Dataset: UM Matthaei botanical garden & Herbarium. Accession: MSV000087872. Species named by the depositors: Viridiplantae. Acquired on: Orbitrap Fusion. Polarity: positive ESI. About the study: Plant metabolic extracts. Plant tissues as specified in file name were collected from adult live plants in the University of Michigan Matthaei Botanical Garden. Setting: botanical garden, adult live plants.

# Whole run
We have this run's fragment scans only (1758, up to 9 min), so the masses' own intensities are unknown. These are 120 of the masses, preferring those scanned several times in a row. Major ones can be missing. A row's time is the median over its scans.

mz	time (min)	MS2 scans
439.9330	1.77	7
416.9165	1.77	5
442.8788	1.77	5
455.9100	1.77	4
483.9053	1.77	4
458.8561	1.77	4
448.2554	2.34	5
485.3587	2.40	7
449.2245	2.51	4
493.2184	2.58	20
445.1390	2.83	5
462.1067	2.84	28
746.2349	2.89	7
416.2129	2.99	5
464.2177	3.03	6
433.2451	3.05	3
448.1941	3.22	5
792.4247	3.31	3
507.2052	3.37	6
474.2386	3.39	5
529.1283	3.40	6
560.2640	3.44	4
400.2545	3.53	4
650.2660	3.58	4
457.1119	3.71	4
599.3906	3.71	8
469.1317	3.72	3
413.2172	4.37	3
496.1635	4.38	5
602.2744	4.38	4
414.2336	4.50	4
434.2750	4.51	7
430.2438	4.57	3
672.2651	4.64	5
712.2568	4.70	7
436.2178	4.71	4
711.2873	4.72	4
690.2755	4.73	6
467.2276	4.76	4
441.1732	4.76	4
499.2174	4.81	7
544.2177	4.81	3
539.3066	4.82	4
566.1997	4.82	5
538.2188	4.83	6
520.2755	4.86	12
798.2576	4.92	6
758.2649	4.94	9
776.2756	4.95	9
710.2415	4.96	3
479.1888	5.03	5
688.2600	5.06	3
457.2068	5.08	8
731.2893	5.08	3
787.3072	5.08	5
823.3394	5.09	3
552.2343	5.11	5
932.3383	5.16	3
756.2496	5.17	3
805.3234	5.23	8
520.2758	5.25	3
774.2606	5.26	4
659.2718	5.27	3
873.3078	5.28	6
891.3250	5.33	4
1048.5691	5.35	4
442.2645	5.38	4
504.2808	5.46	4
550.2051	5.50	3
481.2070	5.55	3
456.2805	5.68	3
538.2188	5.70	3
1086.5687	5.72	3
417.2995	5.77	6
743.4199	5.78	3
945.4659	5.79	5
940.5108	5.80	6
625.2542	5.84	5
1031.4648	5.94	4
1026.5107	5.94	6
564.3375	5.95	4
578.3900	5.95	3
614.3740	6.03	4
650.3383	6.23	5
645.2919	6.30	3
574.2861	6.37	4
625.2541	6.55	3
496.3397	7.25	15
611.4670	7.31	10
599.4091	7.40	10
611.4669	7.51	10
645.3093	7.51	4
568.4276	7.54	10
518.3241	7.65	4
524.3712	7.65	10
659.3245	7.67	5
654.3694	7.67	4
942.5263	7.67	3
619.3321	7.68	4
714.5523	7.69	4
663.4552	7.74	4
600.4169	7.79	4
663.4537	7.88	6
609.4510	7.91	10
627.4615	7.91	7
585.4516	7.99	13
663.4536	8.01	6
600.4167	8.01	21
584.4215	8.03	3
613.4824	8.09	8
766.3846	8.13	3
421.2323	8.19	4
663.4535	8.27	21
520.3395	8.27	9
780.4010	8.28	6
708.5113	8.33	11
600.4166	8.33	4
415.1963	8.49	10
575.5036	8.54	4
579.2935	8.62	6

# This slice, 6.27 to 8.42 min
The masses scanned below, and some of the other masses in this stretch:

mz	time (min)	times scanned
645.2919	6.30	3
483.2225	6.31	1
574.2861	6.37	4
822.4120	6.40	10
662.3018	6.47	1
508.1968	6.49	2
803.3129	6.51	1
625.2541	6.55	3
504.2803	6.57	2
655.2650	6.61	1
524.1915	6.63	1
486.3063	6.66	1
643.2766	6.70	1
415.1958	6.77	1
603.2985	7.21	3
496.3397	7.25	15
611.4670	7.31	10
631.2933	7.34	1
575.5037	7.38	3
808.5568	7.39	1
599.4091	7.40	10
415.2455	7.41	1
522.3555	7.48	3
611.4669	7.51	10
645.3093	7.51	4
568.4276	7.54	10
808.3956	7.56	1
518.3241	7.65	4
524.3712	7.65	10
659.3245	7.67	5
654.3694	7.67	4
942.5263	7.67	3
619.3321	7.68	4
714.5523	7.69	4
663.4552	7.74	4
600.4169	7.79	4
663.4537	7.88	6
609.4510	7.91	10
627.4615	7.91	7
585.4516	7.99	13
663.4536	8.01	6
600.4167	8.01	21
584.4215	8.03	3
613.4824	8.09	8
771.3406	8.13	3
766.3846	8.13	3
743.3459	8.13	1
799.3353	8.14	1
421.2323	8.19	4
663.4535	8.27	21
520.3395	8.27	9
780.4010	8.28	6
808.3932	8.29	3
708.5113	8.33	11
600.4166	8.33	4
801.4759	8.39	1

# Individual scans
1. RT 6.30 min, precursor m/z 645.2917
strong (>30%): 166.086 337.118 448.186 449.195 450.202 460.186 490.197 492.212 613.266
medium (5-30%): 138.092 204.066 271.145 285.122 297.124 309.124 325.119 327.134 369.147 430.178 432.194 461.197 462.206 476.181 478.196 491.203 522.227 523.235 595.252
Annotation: Likely formula C35H40N4O8 ([M+H]+, ion C35H41N4O8+). (p = 0.95).
Fragment ions: 138.092 = C8H12NO+ | 166.086 = C9H12NO2+ | 204.066 = C11H10NO3+ | 271.145 = C16H19N2O2+ | 297.124 = C17H17N2O3+ | 309.124 = C18H17N2O3+ | 325.119 = C18H17N2O4+ | 327.134 = C18H19N2O4+ | 337.118 = C19H17N2O4+ | 369.147 = C23H19N3O2+• | 430.178 = C27H26O5+• | 448.186 = C22H28N2O8+• | 449.195 = C25H27N3O5+• | 450.202 = C25H28N3O5+ | 460.186 = C26H26N3O5+ | 461.197 = C28H29O6+ | 490.197 = C27H28N3O6+ | 492.212 = C27H30N3O6+ | 613.266 = C34H37N4O7+

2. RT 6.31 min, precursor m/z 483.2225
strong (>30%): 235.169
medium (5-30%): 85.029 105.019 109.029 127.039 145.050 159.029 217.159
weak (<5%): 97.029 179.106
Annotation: Ion formula C24H35O10+; adduct and structure open. (p = 0.99).
Fragment ions: 85.029 = C4H5O2+ | 97.029 = C5H5O2+ | 105.019 = C3H5O4+ | 109.029 = C6H5O2+ | 127.039 = C6H7O3+ | 145.050 = C6H9O4+ | 159.029 = C6H7O5+ | 179.106 = C11H15O2+ | 217.159 = C15H21O+ | 235.169 = C15H23O2+

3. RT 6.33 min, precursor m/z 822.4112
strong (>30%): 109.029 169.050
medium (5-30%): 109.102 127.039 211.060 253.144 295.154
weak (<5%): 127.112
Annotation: Likely formula C38H60O18 ([M+NH4]+, ion C38H64NO18+). (p = 0.93).
Fragment ions: 109.029 = C6H5O2+ | 109.102 = C8H13+ | 127.039 = C6H7O3+ | 169.050 = C8H9O4+ | 211.060 = C10H11O5+ | 253.144 = C14H21O4+ | 295.154 = C16H23O5+

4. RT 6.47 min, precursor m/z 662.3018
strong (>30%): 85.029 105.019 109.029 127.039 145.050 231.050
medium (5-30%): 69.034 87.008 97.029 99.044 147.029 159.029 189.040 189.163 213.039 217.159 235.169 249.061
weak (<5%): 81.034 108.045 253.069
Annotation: Likely formula C30H44O15 ([M+NH4]+, ion C30H48NO15+). (p = 0.97).
Fragment ions: 69.034 = C4H5O+ | 81.034 = C5H5O+ | 85.029 = C4H5O2+ | 87.008 = C3H3O3+ | 97.029 = C5H5O2+ | 99.044 = C5H7O2+ | 105.019 = C3H5O4+ | 109.029 = C6H5O2+ | 127.039 = C6H7O3+ | 145.050 = C6H9O4+ | 147.029 = C5H7O5+ | 159.029 = C6H7O5+ | 189.040 = C7H9O6+ | 189.163 = C14H21+ | 213.039 = C9H9O6+ | 217.159 = C15H21O+ | 231.050 = C9H11O7+ | 235.169 = C15H23O2+ | 249.061 = C9H13O8+

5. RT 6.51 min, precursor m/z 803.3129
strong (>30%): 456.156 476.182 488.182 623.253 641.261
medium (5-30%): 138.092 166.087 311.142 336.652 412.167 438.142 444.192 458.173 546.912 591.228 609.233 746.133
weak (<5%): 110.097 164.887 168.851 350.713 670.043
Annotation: Likely formula C41H46N4O13 ([M+H]+, ion C41H47N4O13+). (p = 0.98).
Fragment ions: 110.097 = C7H12N+ | 138.092 = C8H12NO+ | 166.087 = C9H12NO2+ | 412.167 = C25H22N3O3+ | 444.192 = C26H26N3O4+ | 456.156 = C26H22N3O5+ | 476.182 = C26H26N3O6+ | 488.182 = C27H26N3O6+ | 591.228 = C39H31N2O4+ | 623.253 = C40H35N2O5+ | 641.261 = C35H37N4O8+

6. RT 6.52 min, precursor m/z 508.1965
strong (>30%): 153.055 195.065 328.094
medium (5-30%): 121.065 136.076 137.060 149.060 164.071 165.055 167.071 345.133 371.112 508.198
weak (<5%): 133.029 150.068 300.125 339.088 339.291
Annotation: Best ion formula, uncertain: C28H30NO8+. (p = 0.71).
Fragment ions: 121.065 = C8H9O+ | 133.029 = C8H5O2+ | 136.076 = C8H10NO+ | 137.060 = C8H9O2+ | 149.060 = C9H9O2+ | 153.055 = C8H9O3+ | 164.071 = C9H10NO2+ | 165.055 = C9H9O3+ | 167.071 = C9H11O3+ | 195.065 = C10H11O4+ | 328.094 = C18H16O6+• | 345.133 = C19H21O6+ | 371.112 = C20H19O7+ | 508.198 = precursor

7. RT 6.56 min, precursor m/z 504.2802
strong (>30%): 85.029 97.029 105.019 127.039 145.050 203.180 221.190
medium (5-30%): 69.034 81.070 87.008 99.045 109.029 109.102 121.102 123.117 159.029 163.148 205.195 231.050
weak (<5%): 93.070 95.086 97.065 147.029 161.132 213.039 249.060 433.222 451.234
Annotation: Likely formula C24H38O10 ([M+NH4]+, ion C24H42NO10+). (p = 0.99).
Fragment ions: 69.034 = C4H5O+ | 81.070 = C6H9+ | 85.029 = C4H5O2+ | 87.008 = C3H3O3+ | 93.070 = C7H9+ | 95.086 = C7H11+ | 97.029 = C5H5O2+ | 97.065 = C6H9O+ | 99.045 = C5H7O2+ | 105.019 = C3H5O4+ | 109.029 = C6H5O2+ | 109.102 = C8H13+ | 121.102 = C9H13+ | 123.117 = C9H15+ | 127.039 = C6H7O3+ | 145.050 = C6H9O4+ | 159.029 = C6H7O5+ | 163.148 = C12H19+ | 203.180 = C15H23+ | 205.195 = C15H25+ | 213.039 = C9H9O6+ | 221.190 = C15H25O+ | 231.050 = C9H11O7+

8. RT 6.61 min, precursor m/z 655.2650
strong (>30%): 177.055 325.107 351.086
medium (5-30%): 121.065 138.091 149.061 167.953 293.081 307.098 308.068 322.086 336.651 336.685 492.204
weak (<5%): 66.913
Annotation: Likely formula C37H38N2O9 ([M+H]+, ion C37H39N2O9+). (p = 0.98). Class: 2-arylbenzofuran flavonoids.
Fragment ions: 121.065 = C8H9O+ | 138.091 = C8H12NO+ | 149.061 = C9H9O2+ | 177.055 = C10H9O3+ | 293.081 = C18H13O4+ | 307.098 = C19H15O4+ | 322.086 = C22H12NO2+ | 325.107 = C19H17O5+ | 351.086 = C20H15O6+

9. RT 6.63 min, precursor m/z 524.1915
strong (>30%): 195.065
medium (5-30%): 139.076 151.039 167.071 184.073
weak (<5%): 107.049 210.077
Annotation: Best ion formula, uncertain: C28H30NO9+. This ion alone may not settle the call. (p = 0.68).
Fragment ions: 139.076 = C8H11O2+ | 151.039 = C8H7O3+ | 167.071 = C9H11O3+ | 195.065 = C10H11O4+

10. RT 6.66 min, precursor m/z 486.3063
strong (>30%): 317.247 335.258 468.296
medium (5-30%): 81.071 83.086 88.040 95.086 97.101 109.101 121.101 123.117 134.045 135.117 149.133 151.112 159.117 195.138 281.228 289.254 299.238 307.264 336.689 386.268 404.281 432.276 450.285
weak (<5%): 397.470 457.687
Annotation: Ion formula C25H44NO8+; adduct and structure open. (p = 0.94).
Fragment ions: 81.071 = C6H9+ | 83.086 = C6H11+ | 88.040 = C3H6NO2+ | 95.086 = C7H11+ | 97.101 = C7H13+ | 109.101 = C8H13+ | 121.101 = C9H13+ | 123.117 = C9H15+ | 134.045 = C4H8NO4+ | 135.117 = C10H15+ | 149.133 = C11H17+ | 151.112 = C10H15O+ | 159.117 = C12H15+ | 195.138 = C12H19O2+ | 289.254 = C20H33O+ | 307.264 = C20H35O2+ | 317.247 = C21H33O2+ | 335.258 = C21H35O3+ | 404.281 = C24H38NO4+ | 432.276 = C25H38NO5+ | 450.285 = C25H40NO6+ | 468.296 = C25H42NO7+

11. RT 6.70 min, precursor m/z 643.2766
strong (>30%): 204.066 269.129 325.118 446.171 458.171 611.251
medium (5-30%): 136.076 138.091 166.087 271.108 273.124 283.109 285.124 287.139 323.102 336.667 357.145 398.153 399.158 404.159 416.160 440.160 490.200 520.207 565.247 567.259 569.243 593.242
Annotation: [M+H]+ of Ep-PxB-6 (C35H38N4O8); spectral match. C=CC1=C(C)C(=Cc2[nH]c(C3c4[nH]c(Cc5[nH]c(C=O)c(C)c5CCO)c(C)c4C(=O)C3C(=O)OC)c(CCC(=O)O)c2C)NC1=O A positional isomer or stereoisomer could give the same spectrum.
Fragment ions: 136.076 = C8H10NO+ (*C=C1NC(=O)C(C=C)=C1C) | 138.091 = C8H12NO+ | 166.087 = C9H12NO2+ (*Cc1[nH]c(C=O)c(C)c1CCO) | 204.066 = C11H10NO3+ | 269.129 = C16H17N2O2+ | 271.108 = C15H15N2O3+ | 273.124 = C15H17N2O3+ | 283.109 = C16H15N2O3+ | 285.124 = C16H17N2O3+ (*c1[nH]c(C=C2NC(=O)C(C=C)=C2C)c(C)c1CCC(=O)O) | 287.139 = C16H19N2O3+ (*c1[nH]c(C=C2NC(=O)C(C=C)=C2C)c(C)c1CCC(=O)O) | 323.102 = C18H15N2O4+ | 325.118 = C18H17N2O4+ | 357.145 = C19H21N2O5+ | 399.158 = C24H21N3O3+• | 416.160 = C21H24N2O7+• | 440.160 = C26H22N3O4+ | 446.171 = C25H24N3O5+ | 458.171 = C26H24N3O5+ | 593.242 = C34H33N4O6+ | 611.251 = C34H35N4O7+

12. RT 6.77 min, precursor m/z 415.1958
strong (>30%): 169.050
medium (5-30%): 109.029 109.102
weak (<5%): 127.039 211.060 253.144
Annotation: Ion formula C20H31O9+; adduct and structure open. (p = 0.99).
Fragment ions: 109.029 = C6H5O2+ | 109.102 = C8H13+ | 127.039 = C6H7O3+ | 169.050 = C8H9O4+ | 211.060 = C10H11O5+ | 253.144 = C14H21O4+

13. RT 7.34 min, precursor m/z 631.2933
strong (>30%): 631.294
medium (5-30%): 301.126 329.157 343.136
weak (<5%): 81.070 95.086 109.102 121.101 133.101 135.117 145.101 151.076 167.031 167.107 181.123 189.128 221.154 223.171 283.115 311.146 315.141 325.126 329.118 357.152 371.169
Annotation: Likely formula C28H48O14 ([M+Na]+, ion C28H48NaO14+). (p = 0.94).
Fragment ions: 95.086 = C7H11+ | 109.102 = C8H13+ | 133.101 = C10H13+ | 145.101 = C11H13+ | 167.031 = C6H8NaO4+ | 167.107 = C10H15O2+ | 181.123 = C11H17O2+ | 221.154 = C14H21O2+ | 283.115 = C12H20NaO6+ | 301.126 = C12H22NaO7+ | 311.146 = C14H24NaO6+ | 325.126 = C14H22NaO7+ | 329.118 = C22H17O3+ | 329.157 = C14H26NaO7+ | 343.136 = C14H24NaO8+ | 357.152 = C15H26NaO8+ | 371.169 = C16H28NaO8+ | 631.294 = precursor

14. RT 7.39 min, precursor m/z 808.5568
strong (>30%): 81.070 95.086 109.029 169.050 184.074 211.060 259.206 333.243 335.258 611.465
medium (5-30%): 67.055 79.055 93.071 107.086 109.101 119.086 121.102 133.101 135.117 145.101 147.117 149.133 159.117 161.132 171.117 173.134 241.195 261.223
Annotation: By mass alone: 171.117 C13H15+, 169.050 C8H9O4+, 161.132 C12H17+, 159.117 C12H15+, 149.133 C11H17+, 147.117 C11H15+, 145.101 C11H13+, 135.117 C10H15+, 133.101 C10H13+, 121.102 C9H13+, 119.086 C9H11+, 109.101 C8H13+, 109.029 C6H5O2+, 107.086 C8H11+, 95.086 C7H11+.

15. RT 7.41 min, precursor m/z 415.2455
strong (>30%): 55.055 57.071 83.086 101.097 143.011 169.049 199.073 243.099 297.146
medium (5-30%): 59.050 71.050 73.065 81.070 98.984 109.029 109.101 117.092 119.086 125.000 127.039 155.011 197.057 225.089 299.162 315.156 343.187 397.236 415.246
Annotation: Likely formula C18H39O8P ([M+H]+, ion C18H40O8P+). (p = 0.95).
Fragment ions: 55.055 = C4H7+ | 57.071 = C4H9+ | 59.050 = C3H7O+ | 71.050 = C4H7O+ | 73.065 = C4H9O+ | 81.070 = C6H9+ | 83.086 = C6H11+ | 98.984 = H4O4P+ | 101.097 = C6H13O+ | 109.029 = C6H5O2+ | 109.101 = C8H13+ | 117.092 = C6H13O2+ | 119.086 = C9H11+ | 125.000 = C2H6O4P+ | 127.039 = C6H7O3+ | 143.011 = C2H8O5P+ | 155.011 = C3H8O5P+ | 169.049 = C8H9O4+ | 197.057 = C6H14O5P+ | 199.073 = C6H16O5P+ | 225.089 = C8H18O5P+ | 243.099 = C8H20O6P+ | 297.146 = C12H26O6P+ | 299.162 = C12H28O6P+ | 397.236 = C18H38O7P+ | 415.246 = precursor

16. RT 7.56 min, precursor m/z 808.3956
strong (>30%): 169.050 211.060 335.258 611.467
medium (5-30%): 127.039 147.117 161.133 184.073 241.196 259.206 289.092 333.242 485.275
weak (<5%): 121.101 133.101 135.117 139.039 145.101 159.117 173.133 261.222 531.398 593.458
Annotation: Best ion formula, uncertain: C37H62NO18+. (p = 0.58).
Fragment ions: 121.101 = C9H13+ | 127.039 = C6H7O3+ | 133.101 = C10H13+ | 147.117 = C11H15+ | 159.117 = C12H15+ | 161.133 = C12H17+ | 169.050 = C8H9O4+ | 173.133 = C13H17+ | 211.060 = C10H11O5+ | 241.196 = C18H25+ | 259.206 = C18H27O+ | 261.222 = C18H29O+ | 289.092 = C12H17O8+ | 333.242 = C21H33O3+ | 335.258 = C21H35O3+ | 485.275 = C25H41O9+

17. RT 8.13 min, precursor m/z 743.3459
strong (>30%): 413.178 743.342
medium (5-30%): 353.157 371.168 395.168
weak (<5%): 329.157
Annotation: Formula candidates: C34H56NaO16+, score 0.45.

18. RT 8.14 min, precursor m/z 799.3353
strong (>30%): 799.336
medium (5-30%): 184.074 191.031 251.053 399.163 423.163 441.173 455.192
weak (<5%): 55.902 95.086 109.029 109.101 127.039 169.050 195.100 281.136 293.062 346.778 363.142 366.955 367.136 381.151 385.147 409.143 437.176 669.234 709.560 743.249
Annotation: Best ion formula, uncertain: C36H56NaO18+. (p = 0.81).
Fragment ions: 95.086 = C7H11+ | 109.029 = C6H5O2+ | 109.101 = C8H13+ | 127.039 = C6H7O3+ | 169.050 = C8H9O4+ | 191.031 = C8H8NaO4+ | 195.100 = C9H16NaO3+ | 251.053 = C10H12NaO6+ | 363.142 = C17H24NaO7+ | 367.136 = C16H24NaO8+ | 385.147 = C16H26NaO9+ | 399.163 = C17H28NaO9+ | 409.143 = C27H21O4+ | 423.163 = C19H28NaO9+ | 437.176 = C29H25O4+ | 441.173 = C19H30NaO10+ | 455.192 = C22H31O10+ | 799.336 = precursor

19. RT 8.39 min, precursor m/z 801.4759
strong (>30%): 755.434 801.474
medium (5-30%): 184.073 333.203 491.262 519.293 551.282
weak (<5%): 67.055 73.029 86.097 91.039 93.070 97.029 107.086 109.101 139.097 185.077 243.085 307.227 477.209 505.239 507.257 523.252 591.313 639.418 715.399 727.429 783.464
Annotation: Neutral losses: C2H6O to 755.434. By mass alone: 91.039 C3H7O3+.

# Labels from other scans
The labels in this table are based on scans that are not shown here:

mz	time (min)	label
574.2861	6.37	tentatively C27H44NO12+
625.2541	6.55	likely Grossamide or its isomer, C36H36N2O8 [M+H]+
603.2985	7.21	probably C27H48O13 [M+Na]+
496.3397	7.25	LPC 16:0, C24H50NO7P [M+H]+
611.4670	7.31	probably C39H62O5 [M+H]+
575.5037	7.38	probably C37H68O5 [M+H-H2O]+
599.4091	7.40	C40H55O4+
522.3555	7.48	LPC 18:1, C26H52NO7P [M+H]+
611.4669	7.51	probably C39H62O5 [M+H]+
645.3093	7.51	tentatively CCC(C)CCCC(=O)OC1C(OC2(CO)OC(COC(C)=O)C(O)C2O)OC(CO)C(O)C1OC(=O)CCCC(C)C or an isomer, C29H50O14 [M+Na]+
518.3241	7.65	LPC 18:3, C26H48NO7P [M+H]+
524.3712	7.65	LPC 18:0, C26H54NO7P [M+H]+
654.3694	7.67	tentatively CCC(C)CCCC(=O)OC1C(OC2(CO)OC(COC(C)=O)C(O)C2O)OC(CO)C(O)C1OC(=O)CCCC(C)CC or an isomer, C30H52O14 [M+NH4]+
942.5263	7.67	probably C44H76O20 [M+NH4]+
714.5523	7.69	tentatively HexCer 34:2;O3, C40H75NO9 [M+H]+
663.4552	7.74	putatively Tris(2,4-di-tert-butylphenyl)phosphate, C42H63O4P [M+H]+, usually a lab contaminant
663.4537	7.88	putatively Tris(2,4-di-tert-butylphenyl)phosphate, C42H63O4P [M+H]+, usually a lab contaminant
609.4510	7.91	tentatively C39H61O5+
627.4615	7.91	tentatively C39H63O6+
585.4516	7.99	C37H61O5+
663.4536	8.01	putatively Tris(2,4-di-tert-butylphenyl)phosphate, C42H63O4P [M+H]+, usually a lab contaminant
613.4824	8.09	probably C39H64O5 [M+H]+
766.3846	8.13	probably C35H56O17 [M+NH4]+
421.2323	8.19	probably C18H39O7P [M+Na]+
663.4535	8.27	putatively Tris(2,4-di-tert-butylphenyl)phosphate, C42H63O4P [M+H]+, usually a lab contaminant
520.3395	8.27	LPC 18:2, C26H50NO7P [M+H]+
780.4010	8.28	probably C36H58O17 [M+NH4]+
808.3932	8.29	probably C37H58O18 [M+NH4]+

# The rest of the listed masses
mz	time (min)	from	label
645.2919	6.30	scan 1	probably C35H40N4O8 [M+H]+
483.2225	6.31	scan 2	C24H35O10+
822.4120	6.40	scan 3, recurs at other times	probably C38H60O18 [M+NH4]+ (perhaps background, or a peak's tail)
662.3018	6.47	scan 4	probably C30H44O15 [M+NH4]+
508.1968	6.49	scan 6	tentatively C28H30NO8+
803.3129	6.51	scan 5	probably C41H46N4O13 [M+H]+
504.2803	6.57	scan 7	probably C24H38O10 [M+NH4]+
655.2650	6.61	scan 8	probably C37H38N2O9 [M+H]+
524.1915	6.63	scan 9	tentatively C28H30NO9+
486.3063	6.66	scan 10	C25H44NO8+
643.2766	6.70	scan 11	putatively Ep-PxB-6, C35H38N4O8 [M+H]+
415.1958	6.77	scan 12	C20H31O9+
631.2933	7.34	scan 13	probably C28H48O14 [M+Na]+
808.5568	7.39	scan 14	unassigned
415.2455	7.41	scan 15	probably C18H39O8P [M+H]+
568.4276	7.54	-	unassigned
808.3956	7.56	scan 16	tentatively C37H62NO18+
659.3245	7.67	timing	probably [M+Na]+ of the molecule that gives 654.3694 (C30H52O14)
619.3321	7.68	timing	probably [M+H-H2O]+ of the molecule that gives 654.3694 (C30H52O14)
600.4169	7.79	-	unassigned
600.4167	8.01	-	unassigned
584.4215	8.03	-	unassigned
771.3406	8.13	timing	probably [M+Na]+ of the molecule that gives 766.3846 (C35H56O17)
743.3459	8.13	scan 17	unassigned
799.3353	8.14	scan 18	tentatively C36H56NaO18+
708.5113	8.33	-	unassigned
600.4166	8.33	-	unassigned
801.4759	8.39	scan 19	unassigned

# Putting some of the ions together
- At 7.67 min, 3 masses probably come from one molecule, tentatively CCC(C)CCCC(=O)OC1C(OC2(CO)OC(COC(C)=O)C(O)C2O)OC(CO)C(O)C1OC(=O)CCCC(C)CC or an isomer (C30H52O14): 654.3694 [M+NH4]+, 659.3245 [M+Na]+ and 619.3321 [M+H-H2O]+.
- At 8.13 min, 2 masses probably come from one molecule, C35H56O17: 766.3846 [M+NH4]+ and 771.3406 [M+Na]+.